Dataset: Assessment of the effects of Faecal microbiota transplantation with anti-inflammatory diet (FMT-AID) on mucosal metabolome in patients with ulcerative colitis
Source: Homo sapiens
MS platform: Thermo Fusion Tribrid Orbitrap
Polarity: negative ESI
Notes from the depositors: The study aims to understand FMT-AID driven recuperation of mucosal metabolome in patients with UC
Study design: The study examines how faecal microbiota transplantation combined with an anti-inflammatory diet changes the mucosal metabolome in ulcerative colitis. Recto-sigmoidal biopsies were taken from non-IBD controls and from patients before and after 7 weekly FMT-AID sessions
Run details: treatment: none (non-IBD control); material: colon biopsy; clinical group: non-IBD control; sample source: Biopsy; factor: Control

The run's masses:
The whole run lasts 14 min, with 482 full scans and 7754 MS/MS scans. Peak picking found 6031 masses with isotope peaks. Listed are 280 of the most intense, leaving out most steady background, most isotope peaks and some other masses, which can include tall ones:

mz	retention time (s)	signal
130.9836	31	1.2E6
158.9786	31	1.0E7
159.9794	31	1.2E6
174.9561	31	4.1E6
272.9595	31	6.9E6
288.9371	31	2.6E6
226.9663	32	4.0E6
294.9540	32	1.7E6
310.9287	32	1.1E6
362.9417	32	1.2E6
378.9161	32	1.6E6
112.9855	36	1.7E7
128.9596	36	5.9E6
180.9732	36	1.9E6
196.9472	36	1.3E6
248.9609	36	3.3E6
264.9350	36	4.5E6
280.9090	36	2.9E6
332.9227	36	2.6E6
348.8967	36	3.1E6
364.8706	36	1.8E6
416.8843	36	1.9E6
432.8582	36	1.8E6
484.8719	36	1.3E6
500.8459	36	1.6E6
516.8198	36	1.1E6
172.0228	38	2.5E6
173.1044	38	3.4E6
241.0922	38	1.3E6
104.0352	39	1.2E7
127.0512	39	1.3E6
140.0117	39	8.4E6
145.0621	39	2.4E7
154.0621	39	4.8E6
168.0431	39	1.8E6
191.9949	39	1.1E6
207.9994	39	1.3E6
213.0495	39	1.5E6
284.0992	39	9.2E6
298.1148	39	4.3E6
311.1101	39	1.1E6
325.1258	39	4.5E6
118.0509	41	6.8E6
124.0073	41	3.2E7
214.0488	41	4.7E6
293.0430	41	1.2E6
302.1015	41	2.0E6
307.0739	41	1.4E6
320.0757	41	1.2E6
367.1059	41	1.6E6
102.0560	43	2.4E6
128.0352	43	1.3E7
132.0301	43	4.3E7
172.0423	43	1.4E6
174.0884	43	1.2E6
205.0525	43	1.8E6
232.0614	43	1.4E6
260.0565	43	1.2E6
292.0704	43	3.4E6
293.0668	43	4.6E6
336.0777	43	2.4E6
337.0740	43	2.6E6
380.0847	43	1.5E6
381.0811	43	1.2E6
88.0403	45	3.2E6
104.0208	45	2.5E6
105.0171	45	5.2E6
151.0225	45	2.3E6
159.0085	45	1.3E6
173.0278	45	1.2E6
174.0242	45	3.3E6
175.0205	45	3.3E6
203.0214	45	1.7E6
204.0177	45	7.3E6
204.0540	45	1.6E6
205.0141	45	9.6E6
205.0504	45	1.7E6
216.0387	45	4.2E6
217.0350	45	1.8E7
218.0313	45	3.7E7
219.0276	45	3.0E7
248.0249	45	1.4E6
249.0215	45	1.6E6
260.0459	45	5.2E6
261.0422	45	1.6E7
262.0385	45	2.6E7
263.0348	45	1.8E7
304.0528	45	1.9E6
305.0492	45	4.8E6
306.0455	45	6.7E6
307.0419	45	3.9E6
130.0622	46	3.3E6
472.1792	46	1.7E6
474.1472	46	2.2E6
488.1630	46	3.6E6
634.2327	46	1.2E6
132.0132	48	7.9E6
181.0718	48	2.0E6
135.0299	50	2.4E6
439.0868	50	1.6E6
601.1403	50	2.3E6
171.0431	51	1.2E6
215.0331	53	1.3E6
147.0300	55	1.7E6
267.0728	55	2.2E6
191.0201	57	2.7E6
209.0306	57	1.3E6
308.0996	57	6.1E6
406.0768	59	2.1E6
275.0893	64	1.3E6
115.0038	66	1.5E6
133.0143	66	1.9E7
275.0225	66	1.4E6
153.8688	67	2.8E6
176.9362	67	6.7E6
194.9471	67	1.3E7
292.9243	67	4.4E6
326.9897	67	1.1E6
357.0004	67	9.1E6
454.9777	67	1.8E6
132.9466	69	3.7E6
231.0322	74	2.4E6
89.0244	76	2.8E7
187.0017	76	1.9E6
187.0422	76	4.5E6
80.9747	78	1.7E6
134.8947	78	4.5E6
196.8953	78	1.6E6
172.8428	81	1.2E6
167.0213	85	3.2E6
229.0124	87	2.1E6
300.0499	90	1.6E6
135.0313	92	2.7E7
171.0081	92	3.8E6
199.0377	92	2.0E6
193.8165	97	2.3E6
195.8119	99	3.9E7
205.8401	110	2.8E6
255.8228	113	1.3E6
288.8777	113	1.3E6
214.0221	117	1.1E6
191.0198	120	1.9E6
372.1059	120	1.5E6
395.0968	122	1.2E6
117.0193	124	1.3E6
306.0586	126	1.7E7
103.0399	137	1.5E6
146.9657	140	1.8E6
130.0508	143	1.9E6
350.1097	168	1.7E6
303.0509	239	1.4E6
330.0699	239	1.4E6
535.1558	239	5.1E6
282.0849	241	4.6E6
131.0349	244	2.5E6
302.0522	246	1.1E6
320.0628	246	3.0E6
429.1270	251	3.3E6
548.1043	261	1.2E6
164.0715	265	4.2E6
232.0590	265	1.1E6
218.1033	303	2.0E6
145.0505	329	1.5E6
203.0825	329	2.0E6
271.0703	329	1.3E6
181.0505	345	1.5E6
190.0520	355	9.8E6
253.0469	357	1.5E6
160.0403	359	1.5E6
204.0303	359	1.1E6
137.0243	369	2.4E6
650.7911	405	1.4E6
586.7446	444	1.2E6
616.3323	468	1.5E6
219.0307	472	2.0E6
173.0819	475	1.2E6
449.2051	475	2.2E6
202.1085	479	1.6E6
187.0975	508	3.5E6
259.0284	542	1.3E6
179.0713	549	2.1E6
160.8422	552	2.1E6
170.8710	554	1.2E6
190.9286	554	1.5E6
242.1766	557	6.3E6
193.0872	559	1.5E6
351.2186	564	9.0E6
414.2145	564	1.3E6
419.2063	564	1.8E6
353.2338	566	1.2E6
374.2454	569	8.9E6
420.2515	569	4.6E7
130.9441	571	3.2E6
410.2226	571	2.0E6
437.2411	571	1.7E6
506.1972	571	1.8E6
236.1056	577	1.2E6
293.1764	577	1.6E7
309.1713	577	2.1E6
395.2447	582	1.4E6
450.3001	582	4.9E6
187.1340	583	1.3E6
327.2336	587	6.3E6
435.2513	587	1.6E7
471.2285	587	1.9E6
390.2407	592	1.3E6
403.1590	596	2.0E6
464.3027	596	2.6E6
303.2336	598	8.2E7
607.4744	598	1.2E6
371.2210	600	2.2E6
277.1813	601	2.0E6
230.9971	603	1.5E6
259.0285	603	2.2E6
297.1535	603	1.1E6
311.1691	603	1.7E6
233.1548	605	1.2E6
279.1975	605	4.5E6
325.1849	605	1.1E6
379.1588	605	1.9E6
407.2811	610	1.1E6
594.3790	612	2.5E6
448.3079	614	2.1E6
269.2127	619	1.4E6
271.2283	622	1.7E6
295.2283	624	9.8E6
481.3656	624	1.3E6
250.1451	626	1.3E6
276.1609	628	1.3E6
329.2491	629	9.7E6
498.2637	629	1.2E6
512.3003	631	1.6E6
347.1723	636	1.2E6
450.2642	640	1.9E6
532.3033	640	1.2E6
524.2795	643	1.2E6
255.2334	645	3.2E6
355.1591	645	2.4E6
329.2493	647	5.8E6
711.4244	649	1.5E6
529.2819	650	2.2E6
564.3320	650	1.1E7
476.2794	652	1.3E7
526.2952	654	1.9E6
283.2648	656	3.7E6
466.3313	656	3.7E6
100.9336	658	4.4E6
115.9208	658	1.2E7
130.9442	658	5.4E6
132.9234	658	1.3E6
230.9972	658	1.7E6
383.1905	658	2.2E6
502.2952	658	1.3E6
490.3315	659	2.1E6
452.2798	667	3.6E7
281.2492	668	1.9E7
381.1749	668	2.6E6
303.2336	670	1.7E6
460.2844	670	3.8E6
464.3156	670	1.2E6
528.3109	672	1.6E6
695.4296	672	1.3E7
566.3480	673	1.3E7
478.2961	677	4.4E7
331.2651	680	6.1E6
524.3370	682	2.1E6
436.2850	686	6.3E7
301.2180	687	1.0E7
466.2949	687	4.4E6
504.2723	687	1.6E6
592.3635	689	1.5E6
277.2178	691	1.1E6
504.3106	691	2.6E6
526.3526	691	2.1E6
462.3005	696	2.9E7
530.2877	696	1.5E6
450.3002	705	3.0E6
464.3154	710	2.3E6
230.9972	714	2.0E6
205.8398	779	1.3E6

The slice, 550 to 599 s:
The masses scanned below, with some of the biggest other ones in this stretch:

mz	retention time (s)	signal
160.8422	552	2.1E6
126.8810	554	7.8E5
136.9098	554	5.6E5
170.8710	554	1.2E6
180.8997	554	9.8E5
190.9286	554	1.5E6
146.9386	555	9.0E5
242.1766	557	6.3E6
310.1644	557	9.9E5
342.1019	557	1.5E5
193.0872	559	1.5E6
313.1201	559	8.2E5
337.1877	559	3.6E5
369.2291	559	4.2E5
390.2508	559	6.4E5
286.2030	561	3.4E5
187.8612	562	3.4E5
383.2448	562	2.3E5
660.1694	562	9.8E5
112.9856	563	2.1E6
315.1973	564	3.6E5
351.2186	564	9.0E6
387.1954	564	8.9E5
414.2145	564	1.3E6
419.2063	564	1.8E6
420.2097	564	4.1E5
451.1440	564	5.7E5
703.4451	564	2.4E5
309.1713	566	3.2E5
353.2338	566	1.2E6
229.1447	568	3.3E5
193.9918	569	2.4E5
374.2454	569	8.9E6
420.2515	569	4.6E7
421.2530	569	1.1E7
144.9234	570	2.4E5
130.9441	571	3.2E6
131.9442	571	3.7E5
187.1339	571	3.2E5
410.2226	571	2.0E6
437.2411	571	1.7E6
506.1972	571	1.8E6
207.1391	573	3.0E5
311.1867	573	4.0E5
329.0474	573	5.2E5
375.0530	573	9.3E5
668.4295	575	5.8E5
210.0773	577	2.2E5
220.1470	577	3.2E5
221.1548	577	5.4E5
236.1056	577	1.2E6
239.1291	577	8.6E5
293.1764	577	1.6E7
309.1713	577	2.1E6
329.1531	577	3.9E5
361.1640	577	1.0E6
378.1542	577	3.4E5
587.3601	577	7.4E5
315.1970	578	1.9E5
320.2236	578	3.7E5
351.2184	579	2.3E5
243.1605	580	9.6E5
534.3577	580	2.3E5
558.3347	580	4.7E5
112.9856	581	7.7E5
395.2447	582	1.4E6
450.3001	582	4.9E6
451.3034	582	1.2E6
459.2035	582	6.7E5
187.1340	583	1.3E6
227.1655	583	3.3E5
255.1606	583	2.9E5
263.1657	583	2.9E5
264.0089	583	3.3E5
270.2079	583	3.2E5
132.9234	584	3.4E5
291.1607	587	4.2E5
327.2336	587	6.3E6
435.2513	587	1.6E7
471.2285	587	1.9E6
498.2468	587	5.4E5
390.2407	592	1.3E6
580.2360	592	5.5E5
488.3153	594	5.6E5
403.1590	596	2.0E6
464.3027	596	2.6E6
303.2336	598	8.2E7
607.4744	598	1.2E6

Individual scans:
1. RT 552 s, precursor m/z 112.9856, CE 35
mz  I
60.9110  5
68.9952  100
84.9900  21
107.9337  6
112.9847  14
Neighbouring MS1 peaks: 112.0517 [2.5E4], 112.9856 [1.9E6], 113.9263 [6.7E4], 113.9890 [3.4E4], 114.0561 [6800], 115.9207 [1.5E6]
Ion C2F3O2-, likely [M-H]- of C2HF3O2; structure open. (p = 0.98).
Ranked candidates for C2HF3O2 [M-H]-:
  Trifluoroacetic acid, O=C(O)C(F)(F)F: 0.41
  2,2-difluoro-2-hydroxyacetyl fluoride, O=C(F)C(O)(F)F: 0.23
  difluoromethyl carbonofluoridate, O=C(F)OC(F)F: 0.03
  something else: 0.33
Peaks:
  68.9952 CF3- (loss of CO2)
  84.9900 CF3O- (loss of CO)
  112.9847 C2F3O2- precursor

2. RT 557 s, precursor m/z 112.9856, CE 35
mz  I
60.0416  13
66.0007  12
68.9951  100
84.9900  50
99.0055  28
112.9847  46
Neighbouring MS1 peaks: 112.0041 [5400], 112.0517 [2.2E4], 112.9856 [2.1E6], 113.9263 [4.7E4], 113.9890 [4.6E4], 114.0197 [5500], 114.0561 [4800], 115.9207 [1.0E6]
Ion C2F3O2-, likely [M-H]- of C2HF3O2; structure open. (p = 0.99). Class: Carboxylic acids and derivatives.
Ranked candidates for C2HF3O2 [M-H]-:
  Trifluoroacetic acid, O=C(O)C(F)(F)F: 0.41
  2,2-difluoro-2-hydroxyacetyl fluoride, O=C(F)C(O)(F)F: 0.18
  difluoromethyl carbonofluoridate, O=C(F)OC(F)F: 0.03
  something else: 0.38
Peaks:
  68.9951 CF3- (loss of CO2)
  84.9900 CF3O- (loss of CO)
  112.9847 C2F3O2- precursor

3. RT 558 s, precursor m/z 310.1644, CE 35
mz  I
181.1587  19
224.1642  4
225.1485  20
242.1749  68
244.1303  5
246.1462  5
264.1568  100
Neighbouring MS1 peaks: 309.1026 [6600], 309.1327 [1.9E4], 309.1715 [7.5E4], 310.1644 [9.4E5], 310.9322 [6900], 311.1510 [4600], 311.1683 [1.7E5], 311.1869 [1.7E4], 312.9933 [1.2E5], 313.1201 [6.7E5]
Composition C14H25NNaO5-; not identified further. Another ion of the same compound would help confirm this. (p = 0.97).
Peaks:
  181.1587 C12H21O- (loss of C2H4NNaO4)
  224.1642 C13H22NO2- (loss of CH3NaO3)
  225.1485 C13H21O3- (loss of CH4NNaO2)
  242.1749 C13H24NO3- (loss of CHNaO2)
  246.1462 C13H21NNaO2- (loss of CH2O2 + H2O)
  264.1568 C13H23NNaO3- (loss of CH2O2)

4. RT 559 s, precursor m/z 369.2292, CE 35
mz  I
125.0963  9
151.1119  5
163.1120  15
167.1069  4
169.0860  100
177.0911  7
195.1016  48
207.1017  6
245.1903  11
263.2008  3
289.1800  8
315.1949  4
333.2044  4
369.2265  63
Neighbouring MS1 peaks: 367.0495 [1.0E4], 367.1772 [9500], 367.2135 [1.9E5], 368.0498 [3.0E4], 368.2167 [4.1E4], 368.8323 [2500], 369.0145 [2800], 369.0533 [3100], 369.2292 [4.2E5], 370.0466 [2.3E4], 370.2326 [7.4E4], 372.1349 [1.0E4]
Level 3: C20H34O6 | [M-H]- | TXB2 or isomer | CCCCCC(O)C=CC1OC(O)CC(O)C1CC=CCCCC(=O)O.
Peaks:
  125.0963 C8H13O-
  151.1119 C10H15O-
  163.1120 C11H15O-
  167.1069 C10H15O2-
  169.0860 C9H13O3-
  177.0911 C11H13O2- (loss of C9H20O4)
  195.1016 C11H15O3- (loss of C9H18O3)
  289.1800 C18H25O3-
  369.2265 C20H33O6- precursor

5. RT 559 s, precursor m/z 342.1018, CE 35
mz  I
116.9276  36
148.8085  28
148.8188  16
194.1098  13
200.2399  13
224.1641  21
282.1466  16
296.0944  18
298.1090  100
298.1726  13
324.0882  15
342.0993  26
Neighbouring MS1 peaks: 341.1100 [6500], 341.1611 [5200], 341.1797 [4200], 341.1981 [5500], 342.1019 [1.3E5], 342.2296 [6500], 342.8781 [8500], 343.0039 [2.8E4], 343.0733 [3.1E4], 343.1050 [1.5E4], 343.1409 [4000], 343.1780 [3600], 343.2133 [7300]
Neutral losses: H2O to 324.0882, CO2 to 298.1090, CH2O2 to 296.0944. No confident formula. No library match.

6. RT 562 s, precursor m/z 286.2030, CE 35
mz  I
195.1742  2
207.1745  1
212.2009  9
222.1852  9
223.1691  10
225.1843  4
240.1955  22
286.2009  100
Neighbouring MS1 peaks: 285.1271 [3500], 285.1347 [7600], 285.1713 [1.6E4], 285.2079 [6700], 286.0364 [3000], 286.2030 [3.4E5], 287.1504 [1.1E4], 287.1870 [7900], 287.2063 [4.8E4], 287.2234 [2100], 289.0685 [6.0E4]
Composition C15H28NO4-; not identified further. (p = 0.98).
Peaks:
  195.1742 C13H23O- (loss of C2H5NO3)
  207.1745 C14H23O- (loss of CH5NO3)
  212.2009 C13H26NO- (loss of C2H2O3)
  222.1852 C14H24NO- (loss of CH2O2 + H2O)
  223.1691 C14H23O2- (loss of CH5NO2)
  225.1843 C14H25O2- (loss of CH3NO2)
  240.1955 C14H26NO2- (loss of CH2O2)
  286.2009 C15H28NO4- precursor

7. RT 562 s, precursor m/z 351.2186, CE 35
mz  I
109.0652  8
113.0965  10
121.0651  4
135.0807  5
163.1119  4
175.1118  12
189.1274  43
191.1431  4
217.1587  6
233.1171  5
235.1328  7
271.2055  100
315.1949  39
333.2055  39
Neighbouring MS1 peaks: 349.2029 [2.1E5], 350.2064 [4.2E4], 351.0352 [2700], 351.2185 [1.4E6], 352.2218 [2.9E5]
Prostaglandin E2, C20H32O5, [M-H]-, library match (level 2). SMILES CCCCCC(O)C=CC1C(O)CC(=O)C1CC=CCCCC(=O)O Ambiguous: prostaglandin h2 (CCCCCC(O)C=CC1C2CC(OO2)C1CC=CCCCC(=O)O) fits too.
Peaks:
  109.0652 C7H9O-
  113.0965 C7H13O-
  121.0651 C8H9O-
  135.0807 C9H11O-
  163.1119 C11H15O- (loss of C9H16O4)
  175.1118 C12H15O- (loss of C8H16O4)
  189.1274 C13H17O- (loss of C7H14O4)
  191.1431 C13H19O- (loss of C7H12O4)
  217.1587 C15H21O- (loss of C5H10O4)
  233.1171 C14H17O3- (loss of C6H14O2)
  235.1328 C14H19O3- (loss of C6H12O2)
  271.2055 C19H27O- (loss of CH4O4)
  315.1949 C20H27O3- (loss of 2 H2O)
  333.2055 C20H29O4- (loss of H2O)

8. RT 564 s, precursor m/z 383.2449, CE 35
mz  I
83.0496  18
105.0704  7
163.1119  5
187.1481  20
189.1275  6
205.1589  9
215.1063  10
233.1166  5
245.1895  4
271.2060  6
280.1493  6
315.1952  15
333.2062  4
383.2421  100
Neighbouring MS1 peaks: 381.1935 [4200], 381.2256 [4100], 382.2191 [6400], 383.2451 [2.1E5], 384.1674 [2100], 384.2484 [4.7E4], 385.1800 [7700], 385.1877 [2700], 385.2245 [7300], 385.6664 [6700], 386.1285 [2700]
Composition C21H35O6-; not identified further. (p = 0.99). Class: Fatty Acyls.
Peaks:
  83.0496 C5H7O-
  105.0704 C8H9-
  163.1119 C11H15O-
  187.1481 C14H19- (loss of C7H16O6)
  189.1275 C13H17O- (loss of C8H18O5)
  205.1589 C14H21O- (loss of C7H14O5)
  245.1895 C17H25O- (loss of C4H10O5)
  271.2060 C19H27O-
  315.1952 C20H27O3-
  333.2062 C20H29O4-
  383.2421 C21H35O6- precursor

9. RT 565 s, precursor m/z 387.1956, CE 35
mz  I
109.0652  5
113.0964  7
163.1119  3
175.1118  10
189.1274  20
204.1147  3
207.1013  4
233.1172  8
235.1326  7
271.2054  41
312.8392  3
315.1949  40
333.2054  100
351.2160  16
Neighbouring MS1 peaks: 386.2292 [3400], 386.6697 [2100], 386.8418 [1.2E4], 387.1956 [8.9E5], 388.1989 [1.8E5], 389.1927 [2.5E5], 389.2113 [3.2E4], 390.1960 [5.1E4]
Elutes with scan 7, and together they fit one molecule, C20H32O5, as [M-H]- there and [M+Cl]- here. Likely Prostaglandin E2, CCCCCC(O)C=CC1C(O)CC(=O)C1CC=CCCCC(=O)O or a close isomer (C20H32O5, [M+Cl]-). (p = 0.82). Class: Fatty Acyls.
Ranked candidates for C20H32O5 [M+Cl]-:
  Prostaglandin E2, CCCCCC(O)C=CC1C(O)CC(=O)C1CC=CCCCC(=O)O: 0.45
  Prostaglandin H2, CCCCCC(O)C=CC1C2CC(OO2)C1CC=CCCCC(=O)O: 0.05
  something else: 0.50
Peaks:
  109.0652 C7H9O-
  113.0964 C7H13O-
  175.1118 C12H15O-
  189.1274 C13H17O- (loss of C7H15ClO4)
  235.1326 C14H19O3- (loss of C6H13ClO2)
  271.2054 C19H27O-
  315.1949 C20H27O3-
  333.2054 C20H29O4-
  351.2160 C20H31O5- (loss of HCl)

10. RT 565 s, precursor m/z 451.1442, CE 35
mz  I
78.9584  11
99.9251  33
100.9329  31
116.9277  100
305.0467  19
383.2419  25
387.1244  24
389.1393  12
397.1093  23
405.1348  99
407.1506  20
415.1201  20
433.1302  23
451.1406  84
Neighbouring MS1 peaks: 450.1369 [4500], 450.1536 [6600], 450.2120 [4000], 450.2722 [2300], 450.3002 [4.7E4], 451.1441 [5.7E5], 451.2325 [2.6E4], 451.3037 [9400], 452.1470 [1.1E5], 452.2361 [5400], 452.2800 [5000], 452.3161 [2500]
Probably not a sample metabolite as such: iron adduct ion, FeC18H34NO6Cl-. (p = 0.53)

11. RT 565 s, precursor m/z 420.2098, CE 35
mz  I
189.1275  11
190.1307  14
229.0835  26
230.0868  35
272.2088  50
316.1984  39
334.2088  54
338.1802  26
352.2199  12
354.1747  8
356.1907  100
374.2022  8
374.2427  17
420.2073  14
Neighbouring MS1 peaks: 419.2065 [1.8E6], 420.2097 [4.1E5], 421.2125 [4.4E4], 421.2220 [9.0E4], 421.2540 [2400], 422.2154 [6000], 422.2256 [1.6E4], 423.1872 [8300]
Precursor ion composition C22H28F2N3O3-; no structure assigned.
Peaks:
  189.1275 C13H17O-
  229.0835 C12H11N3O2-•
  230.0868 C10H12F2N2O2-•
  316.1984 C21H26F2-•
  334.2088 C19H26F2N3- (loss of C3H2O3)
  338.1802 C18H24F2N2O2-•
  356.1907 C18H26F2N2O3-•
  374.2022 C21H26F2N3O- (loss of CH2O2)
  420.2073 C22H28F2N3O3- precursor

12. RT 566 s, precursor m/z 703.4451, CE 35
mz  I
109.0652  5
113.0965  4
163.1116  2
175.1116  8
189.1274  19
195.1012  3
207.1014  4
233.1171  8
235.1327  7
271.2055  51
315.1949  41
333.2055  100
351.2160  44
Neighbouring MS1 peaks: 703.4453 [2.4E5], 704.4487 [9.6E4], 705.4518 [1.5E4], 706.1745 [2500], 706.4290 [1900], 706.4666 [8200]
Elutes with scan 7, and the two masses fit one molecule, C20H32O5, as [M-H]- there and [2M-H]- here. That would make the ion C40H63O10-.
Peaks:
  109.0652 C7H9O-
  113.0965 C7H13O-
  175.1116 C12H15O-
  189.1274 C13H17O-
  233.1171 C14H17O3-
  235.1327 C14H19O3-
  271.2055 C19H27O-
  315.1949 C20H27O3-
  333.2055 C20H29O4-
  351.2160 C20H31O5-

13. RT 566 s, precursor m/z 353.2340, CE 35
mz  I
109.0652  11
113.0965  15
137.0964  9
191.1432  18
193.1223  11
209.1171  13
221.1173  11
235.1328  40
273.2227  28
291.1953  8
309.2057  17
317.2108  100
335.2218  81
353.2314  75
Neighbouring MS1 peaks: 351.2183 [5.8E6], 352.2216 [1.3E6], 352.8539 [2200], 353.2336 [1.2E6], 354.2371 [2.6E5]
Composition C20H33O5-; not identified further. (p = 1.00).
Peaks:
  109.0652 C7H9O-
  113.0965 C7H13O-
  137.0964 C9H13O-
  191.1432 C13H19O- (loss of C7H14O4)
  193.1223 C12H17O2- (loss of C8H16O3)
  209.1171 C12H17O3- (loss of C8H16O2)
  221.1173 C13H17O3- (loss of C7H16O2)
  235.1328 C14H19O3- (loss of C6H14O2)
  291.1953 C18H27O3- (loss of C2H6O2)
  309.2057 C18H29O4- (loss of C2H4O)
  317.2108 C20H29O3- (loss of 2 H2O)
  335.2218 C20H31O4- (loss of H2O)
  353.2314 C20H33O5- precursor

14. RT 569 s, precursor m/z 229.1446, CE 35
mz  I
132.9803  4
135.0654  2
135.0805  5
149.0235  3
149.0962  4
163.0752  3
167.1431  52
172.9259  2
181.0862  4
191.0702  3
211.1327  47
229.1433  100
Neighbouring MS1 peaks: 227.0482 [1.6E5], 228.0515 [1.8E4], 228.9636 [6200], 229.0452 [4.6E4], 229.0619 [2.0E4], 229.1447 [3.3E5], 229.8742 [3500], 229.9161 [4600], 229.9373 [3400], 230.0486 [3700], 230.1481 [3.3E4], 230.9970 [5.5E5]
Composition C12H21O4-; not identified further. (p = 1.00). Class: Fatty Acyls.
Peaks:
  135.0805 C9H11O-
  149.0962 C10H13O-
  163.0752 C10H11O2-
  167.1431 C11H19O- (loss of CH2O3)
  181.0862 C10H13O3-
  211.1327 C12H19O3- (loss of H2O)
  229.1433 C12H21O4- precursor

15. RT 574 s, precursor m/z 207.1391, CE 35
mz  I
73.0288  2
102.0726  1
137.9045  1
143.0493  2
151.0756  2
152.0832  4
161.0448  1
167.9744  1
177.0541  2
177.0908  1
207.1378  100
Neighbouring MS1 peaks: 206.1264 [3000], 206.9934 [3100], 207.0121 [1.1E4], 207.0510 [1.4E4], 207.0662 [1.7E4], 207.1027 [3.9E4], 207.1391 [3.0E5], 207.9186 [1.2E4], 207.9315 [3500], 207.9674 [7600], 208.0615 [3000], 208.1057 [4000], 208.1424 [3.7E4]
Composition C13H19O2-; not identified further. (p = 0.94).
Peaks:
  73.0288 C3H5O2- (loss of C10H14)
  151.0756 C9H11O2- (loss of C4H8)
  152.0832 C9H12O2-•
  177.0908 C11H13O2- (loss of C2H6)
  207.1378 C13H19O2- precursor

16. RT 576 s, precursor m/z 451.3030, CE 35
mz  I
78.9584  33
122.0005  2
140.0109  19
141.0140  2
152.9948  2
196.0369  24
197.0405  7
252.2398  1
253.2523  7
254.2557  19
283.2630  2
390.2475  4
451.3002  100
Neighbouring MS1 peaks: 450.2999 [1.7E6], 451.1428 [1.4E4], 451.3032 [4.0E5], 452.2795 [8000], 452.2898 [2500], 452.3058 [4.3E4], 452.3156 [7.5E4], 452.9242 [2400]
Composition C22H45NO6P-; not identified further. What was isolated is the M+1 isotope of that ion. (p = 0.94)

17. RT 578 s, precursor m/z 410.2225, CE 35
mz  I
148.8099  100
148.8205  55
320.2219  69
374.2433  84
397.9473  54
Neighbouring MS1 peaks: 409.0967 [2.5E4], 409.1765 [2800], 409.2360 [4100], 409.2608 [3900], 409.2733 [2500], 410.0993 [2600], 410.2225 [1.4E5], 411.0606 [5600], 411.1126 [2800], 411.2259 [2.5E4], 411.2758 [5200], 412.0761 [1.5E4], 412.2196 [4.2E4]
Ion formula probably C21H33ClN3O3-. Another ion of the same compound would help confirm this.

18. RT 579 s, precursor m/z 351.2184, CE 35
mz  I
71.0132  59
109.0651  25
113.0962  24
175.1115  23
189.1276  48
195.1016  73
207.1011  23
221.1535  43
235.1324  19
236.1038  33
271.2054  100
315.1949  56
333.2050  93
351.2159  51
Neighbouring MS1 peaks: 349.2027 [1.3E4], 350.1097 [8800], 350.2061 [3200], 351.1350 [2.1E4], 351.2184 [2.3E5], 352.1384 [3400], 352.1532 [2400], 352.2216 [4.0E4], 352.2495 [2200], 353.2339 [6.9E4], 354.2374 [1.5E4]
[M-H]- of C20H32O5; a weak lead is Prostaglandin E2, CCCCCC(O)C=CC1C(O)CC(=O)C1CC=CCCCC(=O)O or something close to it. (p = 0.60). Class: Fatty Acyls.
Ranked candidates for C20H32O5 [M-H]-:
  Prostaglandin E2, CCCCCC(O)C=CC1C(O)CC(=O)C1CC=CCCCC(=O)O: 0.28
  CCCCCC(O)C=CC1C(O)CC2OC(=CCCC(=O)O)CCC21: 0.08
  CCCCCC(O)C=CC1C2=CC(CCCCC(=O)O)OC2CC1O: 0.08
  something else: 0.56
Peaks:
  71.0132 C3H3O2-
  109.0651 C7H9O-
  113.0962 C7H13O-
  175.1115 C12H15O- (loss of C8H16O4)
  189.1276 C13H17O- (loss of C7H14O4)
  195.1016 C11H15O3- (loss of C9H16O2)
  207.1011 C12H15O3- (loss of C8H16O2)
  221.1535 C14H21O2- (loss of C6H10O3)
  235.1324 C14H19O3- (loss of C6H12O2)
  236.1038 C13H16O4-•
  271.2054 C19H27O- (loss of CH4O4)
  315.1949 C20H27O3- (loss of 2 H2O)
  333.2050 C20H29O4- (loss of H2O)
  351.2159 C20H31O5- precursor

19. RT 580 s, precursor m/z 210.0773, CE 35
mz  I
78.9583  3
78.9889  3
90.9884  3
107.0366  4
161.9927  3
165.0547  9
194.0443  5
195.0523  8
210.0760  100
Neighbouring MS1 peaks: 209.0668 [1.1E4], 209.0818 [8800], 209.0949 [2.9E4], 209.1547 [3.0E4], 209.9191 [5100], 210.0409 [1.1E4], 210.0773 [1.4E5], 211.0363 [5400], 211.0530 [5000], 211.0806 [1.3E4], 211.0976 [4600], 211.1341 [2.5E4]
Composition C10H12NO4-; not identified further. (p = 0.94).
Peaks:
  107.0366 C6H5NO-•
  165.0547 C9H9O3- (loss of CH3NO)
  194.0443 C9H8NO4- (loss of CH4)
  195.0523 C9H9NO4-•
  210.0760 C10H12NO4- precursor

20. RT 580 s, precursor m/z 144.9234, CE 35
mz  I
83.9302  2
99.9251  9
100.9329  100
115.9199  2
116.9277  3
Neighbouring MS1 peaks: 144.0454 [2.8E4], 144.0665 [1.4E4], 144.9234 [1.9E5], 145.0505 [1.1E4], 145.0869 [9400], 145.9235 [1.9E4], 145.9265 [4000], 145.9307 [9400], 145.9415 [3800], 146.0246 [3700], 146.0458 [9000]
Reads as inorganic or metal-containing ion. (p = 0.80)

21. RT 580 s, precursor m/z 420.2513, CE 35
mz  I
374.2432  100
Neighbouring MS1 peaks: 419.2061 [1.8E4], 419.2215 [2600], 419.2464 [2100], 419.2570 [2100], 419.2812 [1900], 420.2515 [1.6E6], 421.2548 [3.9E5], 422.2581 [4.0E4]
Appears at about the same time as scan 17, and together they fit one molecule, C21H33N3O3, as [M+Cl]- there and [M+HCOO]- here. The ion is then C22H34N3O5-.
Peaks:
  374.2432 C21H32N3O3- (loss of CH2O2)

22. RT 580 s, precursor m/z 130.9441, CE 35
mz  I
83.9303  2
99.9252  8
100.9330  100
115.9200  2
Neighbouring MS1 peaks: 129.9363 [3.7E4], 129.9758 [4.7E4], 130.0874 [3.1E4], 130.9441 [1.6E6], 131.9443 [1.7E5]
Reads as inorganic or metal-containing ion. (p = 0.80)

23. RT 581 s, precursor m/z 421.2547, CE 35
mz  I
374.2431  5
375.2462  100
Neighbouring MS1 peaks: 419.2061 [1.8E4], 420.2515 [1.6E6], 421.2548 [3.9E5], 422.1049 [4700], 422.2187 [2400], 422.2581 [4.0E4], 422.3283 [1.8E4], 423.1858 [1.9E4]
Composition C22H34N3O5-; not identified further. What was isolated is the M+1 isotope of that ion.

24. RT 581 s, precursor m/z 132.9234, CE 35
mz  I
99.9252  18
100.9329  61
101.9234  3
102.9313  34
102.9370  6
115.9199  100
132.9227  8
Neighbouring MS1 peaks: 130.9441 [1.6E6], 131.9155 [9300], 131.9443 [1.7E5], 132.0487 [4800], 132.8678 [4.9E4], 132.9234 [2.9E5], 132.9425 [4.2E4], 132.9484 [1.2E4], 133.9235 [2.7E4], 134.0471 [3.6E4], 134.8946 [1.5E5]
Reads as inorganic or metal-containing ion. (p = 0.80)

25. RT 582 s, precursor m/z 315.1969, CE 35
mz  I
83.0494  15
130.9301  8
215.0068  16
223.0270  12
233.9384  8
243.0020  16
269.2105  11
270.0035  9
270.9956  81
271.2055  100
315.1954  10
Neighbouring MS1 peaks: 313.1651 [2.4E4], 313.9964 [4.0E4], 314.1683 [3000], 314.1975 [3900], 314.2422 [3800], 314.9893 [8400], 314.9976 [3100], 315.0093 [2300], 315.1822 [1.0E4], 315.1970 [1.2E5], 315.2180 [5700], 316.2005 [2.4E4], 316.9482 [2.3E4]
Ion C20H27O3-, likely [M-H]- of C20H28O3; structure open.

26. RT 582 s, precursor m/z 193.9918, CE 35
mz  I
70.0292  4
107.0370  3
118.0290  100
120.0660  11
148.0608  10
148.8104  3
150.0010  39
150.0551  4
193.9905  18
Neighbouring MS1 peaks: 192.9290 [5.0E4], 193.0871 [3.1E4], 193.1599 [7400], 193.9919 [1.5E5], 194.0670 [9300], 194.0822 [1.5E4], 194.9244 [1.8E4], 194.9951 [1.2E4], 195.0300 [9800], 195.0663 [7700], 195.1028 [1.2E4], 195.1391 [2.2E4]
Ion formula probably C8H4NO3S-. (p = 0.57).
Peaks:
  118.0290 C7H4NO- (loss of CO2S)
  150.0010 C7H4NOS- (loss of CO2)
  193.9905 C8H4NO3S- precursor

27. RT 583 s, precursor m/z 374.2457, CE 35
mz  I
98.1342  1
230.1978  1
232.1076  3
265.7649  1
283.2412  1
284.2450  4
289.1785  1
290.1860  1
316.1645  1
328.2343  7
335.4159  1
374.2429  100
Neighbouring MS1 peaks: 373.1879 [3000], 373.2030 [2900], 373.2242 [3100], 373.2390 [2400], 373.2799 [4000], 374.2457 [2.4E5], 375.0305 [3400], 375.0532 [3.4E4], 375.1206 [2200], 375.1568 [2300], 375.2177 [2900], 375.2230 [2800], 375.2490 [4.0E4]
Elutes with scan 17, and the two masses fit one molecule, C21H33N3O3, as [M+Cl]- there and [M-H]- here. So this ion is probably C21H32N3O3-.

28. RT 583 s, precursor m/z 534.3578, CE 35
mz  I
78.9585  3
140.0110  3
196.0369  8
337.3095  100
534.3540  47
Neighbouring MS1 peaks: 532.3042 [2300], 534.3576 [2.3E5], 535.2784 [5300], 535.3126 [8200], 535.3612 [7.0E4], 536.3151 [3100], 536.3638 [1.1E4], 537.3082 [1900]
Level 3: LPE 22:1 | C27H54NO7P | [M-H]-.
Peaks:
  196.0369 C5H11NO5P-
  337.3095 C22H41O2- (loss of C5H12NO5P)
  534.3540 C27H53NO7P- precursor

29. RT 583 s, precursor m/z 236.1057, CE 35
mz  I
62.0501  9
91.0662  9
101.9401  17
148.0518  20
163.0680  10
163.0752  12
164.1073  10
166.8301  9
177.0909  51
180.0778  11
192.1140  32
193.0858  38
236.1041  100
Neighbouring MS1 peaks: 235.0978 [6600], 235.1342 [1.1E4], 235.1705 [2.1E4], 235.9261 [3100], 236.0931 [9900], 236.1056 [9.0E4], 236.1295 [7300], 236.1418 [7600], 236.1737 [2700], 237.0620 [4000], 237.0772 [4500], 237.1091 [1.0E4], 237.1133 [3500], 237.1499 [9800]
Neutral losses: CO2 to 192.1140. Ranked ion formulas (unconfirmed): C9H19NO4P- 0.09. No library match.

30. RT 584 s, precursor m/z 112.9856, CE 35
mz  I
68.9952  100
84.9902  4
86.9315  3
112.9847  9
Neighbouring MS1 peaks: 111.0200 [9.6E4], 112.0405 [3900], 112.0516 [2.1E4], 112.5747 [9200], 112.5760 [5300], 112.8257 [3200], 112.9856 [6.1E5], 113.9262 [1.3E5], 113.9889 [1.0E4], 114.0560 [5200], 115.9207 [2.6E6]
Tentatively Trifluoroacetic acid, O=C(O)C(F)(F)F (C2HF3O2, [M-H]-). (p = 0.60).
Ranked candidates for C2HF3O2 [M-H]-:
  Trifluoroacetic acid, O=C(O)C(F)(F)F: 0.60
  2,2-difluoro-2-hydroxyacetyl fluoride, O=C(F)C(O)(F)F: 0.12
  fluoro 2,2-difluoroacetate, O=C(OF)C(F)F: 0.03
  something else: 0.25
Peaks:
  68.9952 CF3- (loss of CO2)
  112.9847 C2F3O2- precursor

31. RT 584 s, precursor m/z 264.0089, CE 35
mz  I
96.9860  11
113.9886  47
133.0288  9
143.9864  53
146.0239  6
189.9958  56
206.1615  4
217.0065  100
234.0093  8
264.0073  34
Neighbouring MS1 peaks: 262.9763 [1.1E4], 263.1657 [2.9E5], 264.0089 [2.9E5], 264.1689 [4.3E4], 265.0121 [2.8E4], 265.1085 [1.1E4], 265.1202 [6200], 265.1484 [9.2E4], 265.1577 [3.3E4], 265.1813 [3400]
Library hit: Tizoxanide; C10H7N3O4S; [M-H]-; O=C(Nc1ncc([N+](=O)[O-])s1)c1ccccc1O. Belongs to Benzenoids > Benzene and substituted derivatives.
Peaks:
  96.9860 C3HN2S- (loss of C7H5NO4)
  113.9886 C3H2N2OS-•
  133.0288 C8H5O2- (loss of C2HN3O2S)
  143.9864 C3H2N3O2S- (loss of C7H4O2)
  264.0073 C10H6N3O4S- precursor

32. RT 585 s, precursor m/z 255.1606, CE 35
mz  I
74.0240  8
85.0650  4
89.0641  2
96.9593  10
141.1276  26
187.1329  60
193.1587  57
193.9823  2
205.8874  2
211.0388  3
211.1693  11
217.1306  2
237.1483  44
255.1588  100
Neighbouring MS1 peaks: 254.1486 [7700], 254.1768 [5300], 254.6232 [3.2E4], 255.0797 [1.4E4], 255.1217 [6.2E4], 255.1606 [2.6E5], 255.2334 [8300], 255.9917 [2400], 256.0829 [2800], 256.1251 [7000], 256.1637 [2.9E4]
Ion C14H23O4-, likely [M-H]- of C14H24O4; structure open. (p = 0.99). Class: Fatty Acyls.
Peaks:
  85.0650 C5H9O- (loss of C9H14O3)
  141.1276 C9H17O- (loss of C5H6O3)
  187.1329 C10H19O3- (loss of C4H4O)
  193.1587 C13H21O- (loss of CH2O3)
  211.1693 C13H23O2- (loss of CO2)
  237.1483 C14H21O3- (loss of H2O)
  255.1588 C14H23O4- precursor

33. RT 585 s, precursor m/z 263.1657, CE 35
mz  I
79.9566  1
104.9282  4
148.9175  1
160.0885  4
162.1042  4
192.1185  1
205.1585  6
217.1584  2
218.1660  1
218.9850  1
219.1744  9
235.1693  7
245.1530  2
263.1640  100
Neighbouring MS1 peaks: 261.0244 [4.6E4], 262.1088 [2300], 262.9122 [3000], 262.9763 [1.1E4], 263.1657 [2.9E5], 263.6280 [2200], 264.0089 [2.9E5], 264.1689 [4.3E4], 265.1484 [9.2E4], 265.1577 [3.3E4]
Composition C16H23O3-; not identified further. May be an in-source fragment. (p = 0.99).
Peaks:
  160.0885 C11H12O-•
  162.1042 C11H14O-•
  205.1585 C14H21O- (loss of C2H2O2)
  217.1584 C15H21O- (loss of CH2O2)
  218.1660 C15H22O-•
  219.1744 C15H23O- (loss of CO2)
  235.1693 C15H23O2- (loss of CO)
  245.1530 C16H21O2- (loss of H2O)
  263.1640 C16H23O3- precursor

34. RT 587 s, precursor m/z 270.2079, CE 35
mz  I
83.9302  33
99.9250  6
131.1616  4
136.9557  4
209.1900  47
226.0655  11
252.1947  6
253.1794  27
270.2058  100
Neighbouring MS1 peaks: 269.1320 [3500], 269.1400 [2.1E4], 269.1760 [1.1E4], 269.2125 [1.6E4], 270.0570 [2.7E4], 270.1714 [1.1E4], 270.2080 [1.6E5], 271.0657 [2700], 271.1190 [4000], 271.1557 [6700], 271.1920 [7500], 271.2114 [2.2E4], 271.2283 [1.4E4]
Ion C15H28NO3-, likely [M-H]- of C15H29NO3; structure open. (p = 0.98). Class: Fatty Acyls.
Ranked candidates for C15H29NO3 [M-H]-:
  15-amino-15-oxopentadecanoic acid, NC(=O)CCCCCCCCCCCCCC(=O)O (in silico): 0.20
  something else: 0.80
Peaks:
  209.1900 C14H25O- (loss of CH3NO2)
  252.1947 C15H26NO2- (loss of H2O)
  253.1794 C15H25O3- (loss of NH3)
  270.2058 C15H28NO3- precursor

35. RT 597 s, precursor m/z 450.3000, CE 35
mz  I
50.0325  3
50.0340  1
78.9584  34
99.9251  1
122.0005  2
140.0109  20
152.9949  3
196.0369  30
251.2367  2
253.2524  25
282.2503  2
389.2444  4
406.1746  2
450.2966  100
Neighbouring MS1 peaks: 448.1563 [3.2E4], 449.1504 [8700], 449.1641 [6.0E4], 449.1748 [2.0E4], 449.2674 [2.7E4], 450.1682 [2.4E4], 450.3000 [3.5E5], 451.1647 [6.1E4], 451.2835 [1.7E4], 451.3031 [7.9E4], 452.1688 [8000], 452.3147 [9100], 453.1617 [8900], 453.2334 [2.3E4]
Composition C22H45NO6P-; not identified further. (p = 1.00).
Peaks:
  78.9584 O3P-
  122.0005 C2H5NO3P-
  140.0109 C2H7NO4P-
  152.9949 C3H6O5P-
  196.0369 C5H11NO5P-
  251.2367 C17H31O- (loss of C5H14NO5P)
  253.2524 C17H33O- (loss of C5H12NO5P)
  389.2444 C20H38O5P- (loss of C2H7NO)
  450.2966 C22H45NO6P- precursor

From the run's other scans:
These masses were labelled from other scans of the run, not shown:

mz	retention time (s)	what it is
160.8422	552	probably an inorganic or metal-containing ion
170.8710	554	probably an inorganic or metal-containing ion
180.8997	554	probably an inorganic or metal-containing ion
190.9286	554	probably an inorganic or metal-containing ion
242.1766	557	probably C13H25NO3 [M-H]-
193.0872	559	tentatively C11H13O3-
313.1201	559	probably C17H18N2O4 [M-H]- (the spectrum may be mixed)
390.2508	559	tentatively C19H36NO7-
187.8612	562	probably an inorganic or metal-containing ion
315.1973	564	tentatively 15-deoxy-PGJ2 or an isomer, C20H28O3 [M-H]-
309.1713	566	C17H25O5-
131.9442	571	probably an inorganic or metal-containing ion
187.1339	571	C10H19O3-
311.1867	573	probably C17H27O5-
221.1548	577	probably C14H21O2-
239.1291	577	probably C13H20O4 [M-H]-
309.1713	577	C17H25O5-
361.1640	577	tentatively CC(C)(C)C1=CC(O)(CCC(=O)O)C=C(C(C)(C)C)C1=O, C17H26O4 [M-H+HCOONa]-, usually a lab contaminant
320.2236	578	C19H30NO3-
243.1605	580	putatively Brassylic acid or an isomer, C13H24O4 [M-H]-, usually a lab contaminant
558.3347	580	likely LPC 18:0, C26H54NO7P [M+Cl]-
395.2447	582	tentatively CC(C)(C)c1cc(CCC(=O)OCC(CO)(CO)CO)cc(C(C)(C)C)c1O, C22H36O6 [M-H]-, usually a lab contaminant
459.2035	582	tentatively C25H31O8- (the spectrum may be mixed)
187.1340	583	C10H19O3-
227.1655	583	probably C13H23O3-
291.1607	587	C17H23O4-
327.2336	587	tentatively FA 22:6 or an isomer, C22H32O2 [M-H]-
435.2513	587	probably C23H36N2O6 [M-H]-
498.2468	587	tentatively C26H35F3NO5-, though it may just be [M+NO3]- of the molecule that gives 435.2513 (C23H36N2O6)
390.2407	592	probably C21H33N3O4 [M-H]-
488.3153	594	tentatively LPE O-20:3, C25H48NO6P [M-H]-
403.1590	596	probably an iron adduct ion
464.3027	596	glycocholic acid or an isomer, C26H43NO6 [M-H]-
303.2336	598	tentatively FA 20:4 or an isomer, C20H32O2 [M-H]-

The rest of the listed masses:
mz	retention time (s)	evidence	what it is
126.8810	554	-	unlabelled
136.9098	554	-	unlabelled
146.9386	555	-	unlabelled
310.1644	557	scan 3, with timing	probably [M-H+HCOONa]- of the molecule that gives 242.1766 (C13H25NO3)
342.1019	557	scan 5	unlabelled
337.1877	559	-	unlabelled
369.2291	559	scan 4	tentatively TXB2 or an isomer, C20H34O6 [M-H]-
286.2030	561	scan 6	C15H28NO4-
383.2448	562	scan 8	C21H35O6-
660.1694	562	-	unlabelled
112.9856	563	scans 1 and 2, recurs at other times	probably C2HF3O2 [M-H]- (perhaps background, or a peak's tail)
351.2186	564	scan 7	putatively Prostaglandin E2 or an isomer, C20H32O5 [M-H]-
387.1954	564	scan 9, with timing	probably [M+Cl]- of the molecule that gives 351.2186 (putatively Prostaglandin E2 or an isomer)
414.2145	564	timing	probably [M+NO3]- of the molecule that gives 351.2186 (putatively Prostaglandin E2 or an isomer)
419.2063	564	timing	probably [M-H+HCOONa]- of the molecule that gives 351.2186 (putatively Prostaglandin E2 or an isomer)
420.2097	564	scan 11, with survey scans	probably an isotope peak of 419.2063, and not the ion that its scan alone suggests
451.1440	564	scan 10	probably an iron adduct ion
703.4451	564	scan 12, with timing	probably [2M-H]- of the molecule that gives 351.2186 (putatively Prostaglandin E2 or an isomer)
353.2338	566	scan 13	C20H33O5-
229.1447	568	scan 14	C12H21O4-
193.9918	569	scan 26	tentatively C8H4NO3S-
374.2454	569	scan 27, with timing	probably [M-H]- of the molecule that gives 420.2515 (C21H33N3O3)
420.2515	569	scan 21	probably C22H34N3O5-, which with 374.2454, 410.2226 and 437.2411 fits [M+HCOO]- of C21H33N3O3
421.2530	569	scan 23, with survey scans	probably an isotope peak of 420.2515
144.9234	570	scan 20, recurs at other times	probably an inorganic or metal-containing ion (perhaps background, or a peak's tail)
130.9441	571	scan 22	probably an inorganic or metal-containing ion
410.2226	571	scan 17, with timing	probably [M+Cl]- of the molecule that gives 420.2515 (C21H33N3O3)
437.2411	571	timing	probably [M+NO3]- of the molecule that gives 420.2515 (C21H33N3O3)
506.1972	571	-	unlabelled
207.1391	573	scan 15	C13H19O2-
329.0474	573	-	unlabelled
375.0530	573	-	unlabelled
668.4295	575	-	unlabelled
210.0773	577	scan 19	C10H12NO4-
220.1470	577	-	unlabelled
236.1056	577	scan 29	unlabelled
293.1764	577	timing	probably [M-H]- of the molecule that gives 361.1640 (tentatively CC(C)(C)C1=CC(O)(CCC(=O)O)C=C(C(C)(C)C)C1=O), usually a lab contaminant
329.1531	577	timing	probably [M+Cl]- of the molecule that gives 361.1640 (tentatively CC(C)(C)C1=CC(O)(CCC(=O)O)C=C(C(C)(C)C)C1=O), usually a lab contaminant
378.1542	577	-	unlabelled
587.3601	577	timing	probably [2M-H]- of the molecule that gives 361.1640 (tentatively CC(C)(C)C1=CC(O)(CCC(=O)O)C=C(C(C)(C)C)C1=O), usually a lab contaminant
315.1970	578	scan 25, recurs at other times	probably C20H28O3 [M-H]- (perhaps background, or a peak's tail)
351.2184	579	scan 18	tentatively Prostaglandin E2 or an isomer, C20H32O5 [M-H]-
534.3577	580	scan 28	LPE 22:1, C27H54NO7P [M-H]-
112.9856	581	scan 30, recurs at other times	tentatively Trifluoroacetic acid, C2HF3O2 [M-H]-, usually a lab contaminant (perhaps background, or a peak's tail)
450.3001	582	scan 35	C22H45NO6P-
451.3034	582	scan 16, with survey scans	probably an isotope peak of 450.3001
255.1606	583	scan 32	probably C14H24O4 [M-H]-
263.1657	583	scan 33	C16H23O3-
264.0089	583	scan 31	putatively Tizoxanide, C10H7N3O4S [M-H]-
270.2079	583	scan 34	probably C15H29NO3 [M-H]-
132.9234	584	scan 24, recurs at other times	probably an inorganic or metal-containing ion (perhaps background, or a peak's tail)
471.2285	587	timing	probably [M+Cl]- of the molecule that gives 435.2513 (C23H36N2O6)
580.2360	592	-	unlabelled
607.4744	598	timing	probably [2M-H]- of the molecule that gives 303.2336 (tentatively FA 20:4 or an isomer)

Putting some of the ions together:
- At 557 s, 2 masses probably come from one molecule, C13H25NO3: 242.1766 [M-H]- and 310.1644 [M-H+HCOONa]-.
- At 564 s, 5 masses probably come from one molecule, putatively Prostaglandin E2 or an isomer (C20H32O5): 351.2186 [M-H]-, 387.1954 [M+Cl]-, 414.2145 [M+NO3]-, 419.2063 [M-H+HCOONa]- and 703.4451 [2M-H]-.
- At 569 s, 4 masses probably come from one molecule, C21H33N3O3: 420.2515 [M+HCOO]-, 374.2454 [M-H]-, 410.2226 [M+Cl]- and 437.2411 [M+NO3]-.
- At 577 s, 4 masses probably come from one molecule, tentatively CC(C)(C)C1=CC(O)(CCC(=O)O)C=C(C(C)(C)C)C1=O (C17H26O4), usually a lab contaminant: 361.1640 [M-H+HCOONa]-, 293.1764 [M-H]-, 329.1531 [M+Cl]- and 587.3601 [2M-H]-.
- At 587 s, 2 masses probably come from one molecule, C23H36N2O6: 435.2513 [M-H]- and 471.2285 [M+Cl]-.
- At 598 s, 2 masses probably come from one molecule, tentatively FA 20:4 or an isomer (C20H32O2): 303.2336 [M-H]- and 607.4744 [2M-H]-.